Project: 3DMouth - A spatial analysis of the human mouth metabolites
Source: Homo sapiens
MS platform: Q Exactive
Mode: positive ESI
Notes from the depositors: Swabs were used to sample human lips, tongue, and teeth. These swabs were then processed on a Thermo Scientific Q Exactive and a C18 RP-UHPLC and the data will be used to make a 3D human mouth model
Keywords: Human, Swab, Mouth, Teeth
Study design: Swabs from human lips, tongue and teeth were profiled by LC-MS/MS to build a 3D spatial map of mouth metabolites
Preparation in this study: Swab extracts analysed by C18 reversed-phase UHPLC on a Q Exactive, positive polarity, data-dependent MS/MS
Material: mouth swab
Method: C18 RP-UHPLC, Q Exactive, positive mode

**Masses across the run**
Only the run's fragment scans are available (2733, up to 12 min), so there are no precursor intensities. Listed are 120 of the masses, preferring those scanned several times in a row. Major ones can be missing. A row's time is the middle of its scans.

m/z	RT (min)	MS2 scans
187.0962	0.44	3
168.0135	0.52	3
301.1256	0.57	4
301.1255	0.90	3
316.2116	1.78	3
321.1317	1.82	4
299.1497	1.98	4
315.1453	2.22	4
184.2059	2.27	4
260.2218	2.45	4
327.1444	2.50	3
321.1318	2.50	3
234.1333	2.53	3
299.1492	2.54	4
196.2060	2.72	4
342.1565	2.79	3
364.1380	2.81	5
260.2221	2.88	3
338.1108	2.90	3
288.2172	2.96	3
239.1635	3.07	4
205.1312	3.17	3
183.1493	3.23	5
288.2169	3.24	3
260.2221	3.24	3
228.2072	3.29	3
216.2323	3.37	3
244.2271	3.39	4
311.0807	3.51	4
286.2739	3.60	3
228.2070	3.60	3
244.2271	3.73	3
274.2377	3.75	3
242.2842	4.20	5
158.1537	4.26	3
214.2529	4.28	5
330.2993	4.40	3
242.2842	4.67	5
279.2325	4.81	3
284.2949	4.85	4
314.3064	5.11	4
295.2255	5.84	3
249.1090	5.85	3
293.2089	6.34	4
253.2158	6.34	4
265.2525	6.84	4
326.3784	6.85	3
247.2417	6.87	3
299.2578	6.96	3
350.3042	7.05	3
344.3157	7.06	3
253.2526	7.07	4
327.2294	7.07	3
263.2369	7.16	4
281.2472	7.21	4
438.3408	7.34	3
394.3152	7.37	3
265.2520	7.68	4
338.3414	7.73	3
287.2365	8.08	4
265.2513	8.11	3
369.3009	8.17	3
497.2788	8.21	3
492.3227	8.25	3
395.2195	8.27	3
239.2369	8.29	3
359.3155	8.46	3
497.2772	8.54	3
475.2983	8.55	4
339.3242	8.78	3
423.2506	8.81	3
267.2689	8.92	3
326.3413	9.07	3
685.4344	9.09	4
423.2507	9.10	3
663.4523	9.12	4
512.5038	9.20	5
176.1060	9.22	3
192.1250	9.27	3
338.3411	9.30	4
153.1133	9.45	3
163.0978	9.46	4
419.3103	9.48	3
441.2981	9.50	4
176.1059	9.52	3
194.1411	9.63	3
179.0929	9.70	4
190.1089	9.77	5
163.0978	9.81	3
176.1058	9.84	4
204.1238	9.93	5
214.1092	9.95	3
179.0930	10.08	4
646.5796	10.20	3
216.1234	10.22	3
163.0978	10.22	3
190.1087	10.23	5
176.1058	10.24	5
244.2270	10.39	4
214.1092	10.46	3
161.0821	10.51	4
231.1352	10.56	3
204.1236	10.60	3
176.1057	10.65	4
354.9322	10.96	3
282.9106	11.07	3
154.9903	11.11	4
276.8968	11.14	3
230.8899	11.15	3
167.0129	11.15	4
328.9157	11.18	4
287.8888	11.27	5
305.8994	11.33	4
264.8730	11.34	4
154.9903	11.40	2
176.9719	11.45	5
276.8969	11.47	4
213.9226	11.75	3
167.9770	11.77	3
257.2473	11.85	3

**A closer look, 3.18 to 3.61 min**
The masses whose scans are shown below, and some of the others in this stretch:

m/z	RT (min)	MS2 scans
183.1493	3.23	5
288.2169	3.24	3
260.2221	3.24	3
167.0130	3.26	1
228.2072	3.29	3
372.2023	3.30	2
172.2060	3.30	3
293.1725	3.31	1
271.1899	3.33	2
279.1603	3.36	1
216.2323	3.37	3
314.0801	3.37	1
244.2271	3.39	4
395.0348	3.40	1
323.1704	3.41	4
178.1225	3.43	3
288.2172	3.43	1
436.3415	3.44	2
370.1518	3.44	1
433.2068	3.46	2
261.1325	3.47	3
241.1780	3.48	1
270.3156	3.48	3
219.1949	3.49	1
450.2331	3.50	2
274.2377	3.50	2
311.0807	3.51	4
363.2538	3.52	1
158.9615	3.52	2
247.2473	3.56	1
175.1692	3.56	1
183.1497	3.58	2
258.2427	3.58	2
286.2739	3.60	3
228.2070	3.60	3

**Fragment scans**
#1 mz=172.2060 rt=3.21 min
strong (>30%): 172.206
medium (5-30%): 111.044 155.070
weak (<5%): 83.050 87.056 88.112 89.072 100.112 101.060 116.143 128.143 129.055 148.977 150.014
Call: Tentative composition C11H26N+. This spectrum alone may not be enough to confirm it.

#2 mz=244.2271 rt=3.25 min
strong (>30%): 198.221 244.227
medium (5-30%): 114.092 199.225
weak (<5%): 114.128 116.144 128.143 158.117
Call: Ion C14H30NO2+, likely [M+H]+ of C14H29NO2; structure open. Estimated probability 0.84. Likely class: Carboxylic acids and derivatives. A better scan would help confirm this.
Peak formulas, by exact mass:
- 114.092 C6H12NO+
- 128.143 C8H18N+
- 158.117 C8H16NO2+
- 198.221 C13H28N+
- 244.227 C14H30NO2+ (precursor)

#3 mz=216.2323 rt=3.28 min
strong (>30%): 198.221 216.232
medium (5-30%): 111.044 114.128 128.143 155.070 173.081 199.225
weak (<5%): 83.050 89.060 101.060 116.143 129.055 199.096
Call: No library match. Formula: undetermined. Losses from the precursor: H2O to 198.221. By mass alone: 128.143 C8H18N+, 116.143 C7H18N+, 114.128 C7H16N+.

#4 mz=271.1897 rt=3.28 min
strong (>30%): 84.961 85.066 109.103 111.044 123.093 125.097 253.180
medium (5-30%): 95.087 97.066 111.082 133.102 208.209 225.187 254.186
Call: Ion C15H27O4+, likely [M+H]+ of C15H26O4; structure open. Estimated probability 0.81.
Peak formulas, by exact mass:
- 85.066 C5H9O+
- 95.087 C7H11+
- 97.066 C6H9O+
- 109.103 C8H13+
- 111.044 C6H7O2+
- 111.082 C7H11O+
- 125.097 C8H13O+
- 133.102 C10H13+
- 225.187 C14H25O2+
- 253.180 C15H25O3+

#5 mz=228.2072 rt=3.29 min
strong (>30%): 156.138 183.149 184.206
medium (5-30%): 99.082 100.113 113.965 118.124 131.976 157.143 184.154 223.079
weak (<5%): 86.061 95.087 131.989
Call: Tentative composition C12H26N3O+. Estimated probability 0.85.
Peak formulas, by exact mass:
- 86.061 C4H8NO+
- 95.087 C7H11+
- 99.082 C6H11O+
- 100.113 C6H14N+
- 118.124 C6H16NO+
- 156.138 C9H18NO+
- 183.149 C10H19N2O+

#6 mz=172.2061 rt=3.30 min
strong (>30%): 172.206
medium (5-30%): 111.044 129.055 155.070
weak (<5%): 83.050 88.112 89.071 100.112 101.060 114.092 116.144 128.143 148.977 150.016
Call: Tentative composition C11H26N+. This spectrum alone may not be enough to confirm it.

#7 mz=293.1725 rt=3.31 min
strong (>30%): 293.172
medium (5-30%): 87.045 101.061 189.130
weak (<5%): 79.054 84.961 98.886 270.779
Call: Elutes with scan 4, and together they fit one molecule, C15H26O4, as [M+H]+ there and [M+Na]+ here. The ion is then C15H26NaO4+.
Peak formulas, by exact mass:
- 79.054 C6H7+
- 87.045 C4H7O2+
- 101.061 C5H9O2+
- 189.130 C13H17O+
- 293.172 C15H26NaO4+ (precursor)

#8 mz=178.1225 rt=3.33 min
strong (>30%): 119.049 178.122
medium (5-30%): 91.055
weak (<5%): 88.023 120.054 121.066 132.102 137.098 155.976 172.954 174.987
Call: The ion is C11H16NO+. Estimated probability 1.00.
Peak formulas, by exact mass:
- 91.055 C7H7+
- 119.049 C8H7O+
- 121.066 C8H9O+
- 178.122 C11H16NO+ (precursor)

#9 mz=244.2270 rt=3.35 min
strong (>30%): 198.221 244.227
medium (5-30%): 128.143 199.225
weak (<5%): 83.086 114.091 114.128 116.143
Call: Ion C14H30NO2+, likely [M+H]+ of C14H29NO2; structure open. Estimated probability 0.99. Likely class: Carboxylic acids and derivatives.
Peak formulas, by exact mass:
- 114.091 C6H12NO+
- 128.143 C8H18N+
- 198.221 C13H28N+
- 244.227 C14H30NO2+ (precursor)

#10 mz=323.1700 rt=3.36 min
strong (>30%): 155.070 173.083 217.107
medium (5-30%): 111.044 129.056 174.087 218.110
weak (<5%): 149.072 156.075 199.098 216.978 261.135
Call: [M+H]+ of C14H26O8, probably bis[2-(2-hydroxyethoxy)ethyl] hexanedioate, O=C(CCCCC(=O)OCCOCCO)OCCOCCO. Estimated probability 0.74.
Peak formulas, by exact mass:
- 111.044 C6H7O2+
- 129.056 C6H9O3+
- 155.070 C8H11O3+
- 217.107 C10H17O5+ (piece *C(=O)CCCCC(=O)OCCOCCO)
- 261.135 C12H21O6+ (piece *CCOC(=O)CCCCC(=O)OCCOCCO)
Structure candidates for C14H26O8 [M+H]+, most likely first:
- bis[2-(2-hydroxyethoxy)ethyl] hexanedioate, O=C(CCCCC(=O)OCCOCCO)OCCOCCO 74%
- none of these 26%

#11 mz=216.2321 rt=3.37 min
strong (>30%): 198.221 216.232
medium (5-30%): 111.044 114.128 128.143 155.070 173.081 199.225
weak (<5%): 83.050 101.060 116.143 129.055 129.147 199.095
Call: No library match. Formula: undetermined. Losses from the precursor: H2O to 198.221. By mass alone: 128.143 C8H18N+, 114.128 C7H16N+.

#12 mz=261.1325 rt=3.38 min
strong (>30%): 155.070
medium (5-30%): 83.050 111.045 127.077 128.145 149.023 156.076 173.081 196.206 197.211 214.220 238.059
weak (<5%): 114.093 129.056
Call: Likely magnesium adduct ion: MgC12H19N3O2+. Estimated probability 0.65.

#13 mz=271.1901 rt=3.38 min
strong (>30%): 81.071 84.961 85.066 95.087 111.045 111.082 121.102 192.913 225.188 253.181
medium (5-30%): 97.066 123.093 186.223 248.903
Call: Ion C15H27O4+, likely [M+H]+ of C15H26O4; structure open. Estimated probability 0.81.
Peak formulas, by exact mass:
- 81.071 C6H9+
- 85.066 C5H9O+
- 95.087 C7H11+
- 97.066 C6H9O+
- 111.045 C6H7O2+
- 111.082 C7H11O+
- 121.102 C9H13+
- 253.181 C15H25O3+

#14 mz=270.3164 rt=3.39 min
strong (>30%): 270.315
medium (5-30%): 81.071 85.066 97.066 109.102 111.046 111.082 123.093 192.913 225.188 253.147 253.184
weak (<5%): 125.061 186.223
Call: Tentative composition C18H40N+. A better scan would help confirm this.

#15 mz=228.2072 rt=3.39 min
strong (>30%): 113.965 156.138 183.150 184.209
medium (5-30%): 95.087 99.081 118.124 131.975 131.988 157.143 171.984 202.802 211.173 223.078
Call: Tentative composition C12H26N3O+. A better scan would help confirm this.

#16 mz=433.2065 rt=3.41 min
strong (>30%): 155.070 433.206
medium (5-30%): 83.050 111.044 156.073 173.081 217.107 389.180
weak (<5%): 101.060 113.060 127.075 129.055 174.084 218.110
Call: Tentatively 1,4,7,14,17,20-hexaoxacyclohexacosane-8,13,21,26-tetrone, O=C1CCCCC(=O)OCCOCCOC(=O)CCCCC(=O)OCCOCCO1 (C20H32O10, [M+H]+). Estimated probability 0.67. Likely class: Carboxylic acids and derivatives.
Peak formulas, by exact mass:
- 83.050 C5H7O+
- 111.044 C6H7O2+
- 127.075 C7H11O2+
- 129.055 C6H9O3+
- 155.070 C8H11O3+
- 173.081 C8H13O4+
- 217.107 C10H17O5+
- 389.180 C18H29O9+
- 433.206 C20H33O10+ (precursor)
Structure candidates for C20H32O10 [M+H]+, most likely first:
- 1,4,7,14,17,20-hexaoxacyclohexacosane-8,13,21,26-tetrone, O=C1CCCCC(=O)OCCOCCOC(=O)CCCCC(=O)OCCOCCO1 67%
- none of these 33%

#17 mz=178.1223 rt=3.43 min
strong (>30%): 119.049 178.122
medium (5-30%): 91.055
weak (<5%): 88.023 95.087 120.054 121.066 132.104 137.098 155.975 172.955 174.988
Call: The ion is C11H16NO+. Estimated probability 1.00.
Peak formulas, by exact mass:
- 91.055 C7H7+
- 119.049 C8H7O+
- 137.098 C9H13O+
- 178.122 C11H16NO+ (precursor)

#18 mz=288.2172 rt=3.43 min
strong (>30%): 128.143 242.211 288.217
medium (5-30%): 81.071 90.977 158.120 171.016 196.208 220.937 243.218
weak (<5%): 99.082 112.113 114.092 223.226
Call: The ion is C15H30NO4+. Estimated probability 1.00.
Peak formulas, by exact mass:
- 81.071 C6H9+
- 99.082 C6H11O+
- 112.113 C7H14N+
- 114.092 C6H12NO+
- 128.143 C8H18N+
- 196.208 C13H26N+
- 242.211 C14H28NO2+
- 288.217 C15H30NO4+ (precursor)

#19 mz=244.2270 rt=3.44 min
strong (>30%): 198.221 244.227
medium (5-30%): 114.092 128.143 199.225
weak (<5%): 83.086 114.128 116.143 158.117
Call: Ion C14H30NO2+, likely [M+H]+ of C14H29NO2; structure open. Estimated probability 0.99. Likely class: Carboxylic acids and derivatives.
Peak formulas, by exact mass:
- 83.086 C6H11+
- 114.092 C6H12NO+
- 128.143 C8H18N+
- 198.221 C13H28N+
- 244.227 C14H30NO2+ (precursor)

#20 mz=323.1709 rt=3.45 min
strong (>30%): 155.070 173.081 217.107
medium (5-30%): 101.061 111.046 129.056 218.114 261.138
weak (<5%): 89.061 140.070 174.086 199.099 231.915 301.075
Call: The ion is C14H27O8+. Estimated probability 0.98.
Peak formulas, by exact mass:
- 89.061 C4H9O2+
- 101.061 C5H9O2+
- 111.046 C6H7O2+
- 129.056 C6H9O3+
- 155.070 C8H11O3+
- 173.081 C8H13O4+
- 217.107 C10H17O5+

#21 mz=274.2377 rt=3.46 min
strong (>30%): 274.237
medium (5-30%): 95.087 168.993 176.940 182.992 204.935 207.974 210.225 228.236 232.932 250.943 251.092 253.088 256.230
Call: Tentative composition C15H32NO3+. A better scan would help confirm this.

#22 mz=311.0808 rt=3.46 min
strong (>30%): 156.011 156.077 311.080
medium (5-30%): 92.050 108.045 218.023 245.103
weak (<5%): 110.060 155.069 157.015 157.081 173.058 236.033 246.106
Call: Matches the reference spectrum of Sulfadimethoxine. Formula C12H14N4O4S, ion [M+H]+, structure COc1cc(NS(=O)(=O)c2ccc(N)cc2)nc(OC)n1. Alternative with the same formula: Sulfadoxine (COc1ncnc(NS(=O)(=O)c2ccc(N)cc2)c1OC).
Peak formulas, by exact mass:
- 92.050 C6H6N+
- 108.045 C6H6NO+
- 110.060 C6H8NO+
- 156.011 C6H6NO2S+
- 156.077 C6H10N3O2+
- 218.023 C6H8N3O4S+
- 245.103 C12H13N4O2+
- 311.080 C12H15N4O4S+ (precursor)

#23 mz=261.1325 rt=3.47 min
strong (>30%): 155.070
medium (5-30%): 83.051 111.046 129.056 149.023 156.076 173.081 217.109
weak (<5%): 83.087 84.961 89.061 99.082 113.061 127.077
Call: Likely magnesium adduct ion: MgC12H19N3O2+. Estimated probability 0.65.

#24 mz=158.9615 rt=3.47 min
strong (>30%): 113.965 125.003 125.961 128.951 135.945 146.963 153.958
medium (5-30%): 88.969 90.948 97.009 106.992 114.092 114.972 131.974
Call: Reads as salt cluster ion. Estimated probability 0.80.

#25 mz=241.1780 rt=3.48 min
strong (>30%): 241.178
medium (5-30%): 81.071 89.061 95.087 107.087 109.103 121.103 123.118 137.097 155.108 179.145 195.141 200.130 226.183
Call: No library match. Formula: undetermined. By mass alone: 89.061 C4H9O2+.

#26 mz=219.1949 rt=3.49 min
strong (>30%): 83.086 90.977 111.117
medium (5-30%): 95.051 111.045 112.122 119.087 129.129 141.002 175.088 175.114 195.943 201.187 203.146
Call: Tentative composition C12H27O3+.

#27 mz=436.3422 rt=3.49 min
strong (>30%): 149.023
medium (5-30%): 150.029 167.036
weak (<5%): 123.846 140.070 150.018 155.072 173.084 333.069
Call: Ion C26H46NO4+, likely [M+NH4]+ of C26H42O4; structure open. Estimated probability 0.83. Likely class: Benzene and substituted derivatives.
Peak formulas, by exact mass:
- 149.023 C8H5O3+
- 167.036 C8H7O4+
Structure candidates for C26H42O4 [M+NH4]+, most likely first:
- Dinonyl phthalate, CCCCCCCCCOC(=O)c1ccccc1C(=O)OCCCCCCCCC 10%
- dinonan-2-yl benzene-1,3-dicarboxylate, CCCCCCCC(C)OC(=O)c1cccc(C(=O)OC(C)CCCCCCC)c1 3%
- Di(2,6-dimethyl-4-heptyl) phthalate, CC(C)CC(CC(C)C)OC(=O)c1ccccc1C(=O)OC(CC(C)C)CC(C)C 3%
- none of these 84%

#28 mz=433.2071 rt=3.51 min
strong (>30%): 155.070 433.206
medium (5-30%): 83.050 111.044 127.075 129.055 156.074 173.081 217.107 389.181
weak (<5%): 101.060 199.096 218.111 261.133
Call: Tentatively 1,4,7,14,17,20-hexaoxacyclohexacosane-8,13,21,26-tetrone, O=C1CCCCC(=O)OCCOCCOC(=O)CCCCC(=O)OCCOCCO1 (C20H32O10, [M+H]+). Estimated probability 0.67.
Peak formulas, by exact mass:
- 83.050 C5H7O+
- 111.044 C6H7O2+
- 127.075 C7H11O2+
- 129.055 C6H9O3+
- 155.070 C8H11O3+
- 173.081 C8H13O4+
- 217.107 C10H17O5+
- 389.181 C18H29O9+
- 433.206 C20H33O10+ (precursor)
Structure candidates for C20H32O10 [M+H]+, most likely first:
- 1,4,7,14,17,20-hexaoxacyclohexacosane-8,13,21,26-tetrone, O=C1CCCCC(=O)OCCOCCOC(=O)CCCCC(=O)OCCOCCO1 67%
- none of these 33%

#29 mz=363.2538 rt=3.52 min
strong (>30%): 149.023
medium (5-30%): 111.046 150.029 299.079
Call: Likely Diheptyl phthalate, CCCCCCCOC(=O)c1ccccc1C(=O)OCCCCCCC or a close isomer (C22H34O4, [M+H]+). Estimated probability 0.84. Likely class: Benzene and substituted derivatives.
Peak formulas, by exact mass:
- 111.046 C6H7O2+
- 149.023 C8H5O3+
Structure candidates for C22H34O4 [M+H]+, most likely first:
- Diheptyl phthalate, CCCCCCCOC(=O)c1ccccc1C(=O)OCCCCCCC 37%
- Diisoheptyl phthalate, CC(C)CCCCOC(=O)c1ccccc1C(=O)OCCCCC(C)C 4%
- none of these 59%

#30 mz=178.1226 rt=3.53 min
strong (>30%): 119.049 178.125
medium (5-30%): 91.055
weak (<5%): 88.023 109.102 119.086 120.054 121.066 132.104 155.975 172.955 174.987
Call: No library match. Ranked ion formulas (unconfirmed): C11H16NO+ 0.61. The first would be C11H15NO as [M+H]+. Assuming C11H16NO+: fragment formulas: 121.066 C8H9O+, 119.049 C8H7O+, 91.055 C7H7+. Losses from the precursor: C3H9N to 119.049.

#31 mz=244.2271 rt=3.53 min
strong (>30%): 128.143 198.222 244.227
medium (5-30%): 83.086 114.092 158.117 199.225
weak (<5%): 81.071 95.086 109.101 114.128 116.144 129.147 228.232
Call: Ion C14H30NO2+, likely [M+H]+ of C14H29NO2; structure open. A better scan would help confirm this. Estimated probability 0.78.
Peak formulas, by exact mass:
- 83.086 C6H11+
- 114.092 C6H12NO+
- 114.128 C7H16N+
- 128.143 C8H18N+
- 158.117 C8H16NO2+
- 198.222 C13H28N+
- 244.227 C14H30NO2+ (precursor)

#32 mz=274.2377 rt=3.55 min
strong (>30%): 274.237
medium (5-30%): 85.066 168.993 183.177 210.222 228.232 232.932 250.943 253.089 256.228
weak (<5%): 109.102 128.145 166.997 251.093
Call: Ion C15H32NO3+, likely [M+H]+ of C15H31NO3; structure open. Estimated probability 0.82. Likely class: Carboxylic acids and derivatives.
Peak formulas, by exact mass:
- 85.066 C5H9O+
- 109.102 C8H13+
- 128.145 C8H18N+
- 210.222 C14H28N+
- 228.232 C14H30NO+
- 256.228 C15H30NO2+
- 274.237 C15H32NO3+ (precursor)

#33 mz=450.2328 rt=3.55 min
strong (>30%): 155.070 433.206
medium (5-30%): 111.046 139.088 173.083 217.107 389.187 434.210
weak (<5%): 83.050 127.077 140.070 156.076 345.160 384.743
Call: The ion is C20H36NO10+. Estimated probability 0.99.
Peak formulas, by exact mass:
- 111.046 C6H7O2+
- 155.070 C8H11O3+
- 217.107 C10H17O5+
- 433.206 C20H33O10+

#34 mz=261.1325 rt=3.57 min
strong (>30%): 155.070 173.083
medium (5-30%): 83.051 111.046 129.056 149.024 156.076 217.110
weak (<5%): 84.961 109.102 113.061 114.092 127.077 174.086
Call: Likely magnesium adduct ion: MgC12H19N3O2+. Estimated probability 0.65.

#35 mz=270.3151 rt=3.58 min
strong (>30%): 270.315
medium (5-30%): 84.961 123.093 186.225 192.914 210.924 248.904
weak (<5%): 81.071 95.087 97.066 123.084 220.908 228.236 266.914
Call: Tentative composition C18H40N+. A better scan would help confirm this.

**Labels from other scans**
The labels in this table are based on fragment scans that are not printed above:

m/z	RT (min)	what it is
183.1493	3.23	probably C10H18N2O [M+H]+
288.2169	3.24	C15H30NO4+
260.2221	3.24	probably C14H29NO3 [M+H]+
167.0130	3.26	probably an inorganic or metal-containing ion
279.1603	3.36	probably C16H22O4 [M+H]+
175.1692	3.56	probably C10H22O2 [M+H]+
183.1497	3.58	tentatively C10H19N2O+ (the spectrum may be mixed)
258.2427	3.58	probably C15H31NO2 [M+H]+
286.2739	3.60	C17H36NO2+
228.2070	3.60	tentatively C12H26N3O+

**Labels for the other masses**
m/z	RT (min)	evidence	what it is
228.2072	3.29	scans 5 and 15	tentatively C12H26N3O+
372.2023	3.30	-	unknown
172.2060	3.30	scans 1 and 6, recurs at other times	tentatively C11H26N+ (perhaps background, or a peak's tail)
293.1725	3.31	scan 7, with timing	probably [M+Na]+ of the molecule that gives 271.1899 (C15H26O4)
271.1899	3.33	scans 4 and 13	probably C15H26O4 [M+H]+
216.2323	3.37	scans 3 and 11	unknown
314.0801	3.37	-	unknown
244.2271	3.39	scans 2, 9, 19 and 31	probably C14H29NO2 [M+H]+
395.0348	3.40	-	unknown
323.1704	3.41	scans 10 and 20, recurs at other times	likely bis[2-(2-hydroxyethoxy)ethyl] hexanedioate, C14H26O8 [M+H]+, usually a lab contaminant (perhaps background, or a peak's tail)
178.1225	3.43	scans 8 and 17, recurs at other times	C11H16NO+ (perhaps background, or a peak's tail)
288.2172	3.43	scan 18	C15H30NO4+
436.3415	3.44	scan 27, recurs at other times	probably C26H42O4 [M+NH4]+ (perhaps background, or a peak's tail)
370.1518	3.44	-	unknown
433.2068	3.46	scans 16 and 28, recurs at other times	tentatively 1,4,7,14,17,20-hexaoxacyclohexacosane-8,13,21,26-tetrone, C20H32O10 [M+H]+, usually a lab contaminant (perhaps background, or a peak's tail)
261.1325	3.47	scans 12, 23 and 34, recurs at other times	probably a magnesium adduct ion (perhaps background, or a peak's tail)
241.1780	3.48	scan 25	unknown
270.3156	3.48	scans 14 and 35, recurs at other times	tentatively C18H40N+ (perhaps background, or a peak's tail)
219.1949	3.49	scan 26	tentatively C12H27O3+
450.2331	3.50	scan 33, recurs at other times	C20H36NO10+ (perhaps background, or a peak's tail)
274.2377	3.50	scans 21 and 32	probably C15H31NO3 [M+H]+
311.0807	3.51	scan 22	putatively Sulfadimethoxine or an isomer, C12H14N4O4S [M+H]+, often an added standard
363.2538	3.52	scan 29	likely Diheptyl phthalate or an isomer, C22H34O4 [M+H]+, usually a lab contaminant
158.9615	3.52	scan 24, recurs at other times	probably a salt cluster ion (perhaps background, or a peak's tail)
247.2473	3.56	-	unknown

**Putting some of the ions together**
- At 3.33 min, 2 masses probably come from one molecule, C15H26O4: 271.1899 [M+H]+ and 293.1725 [M+Na]+.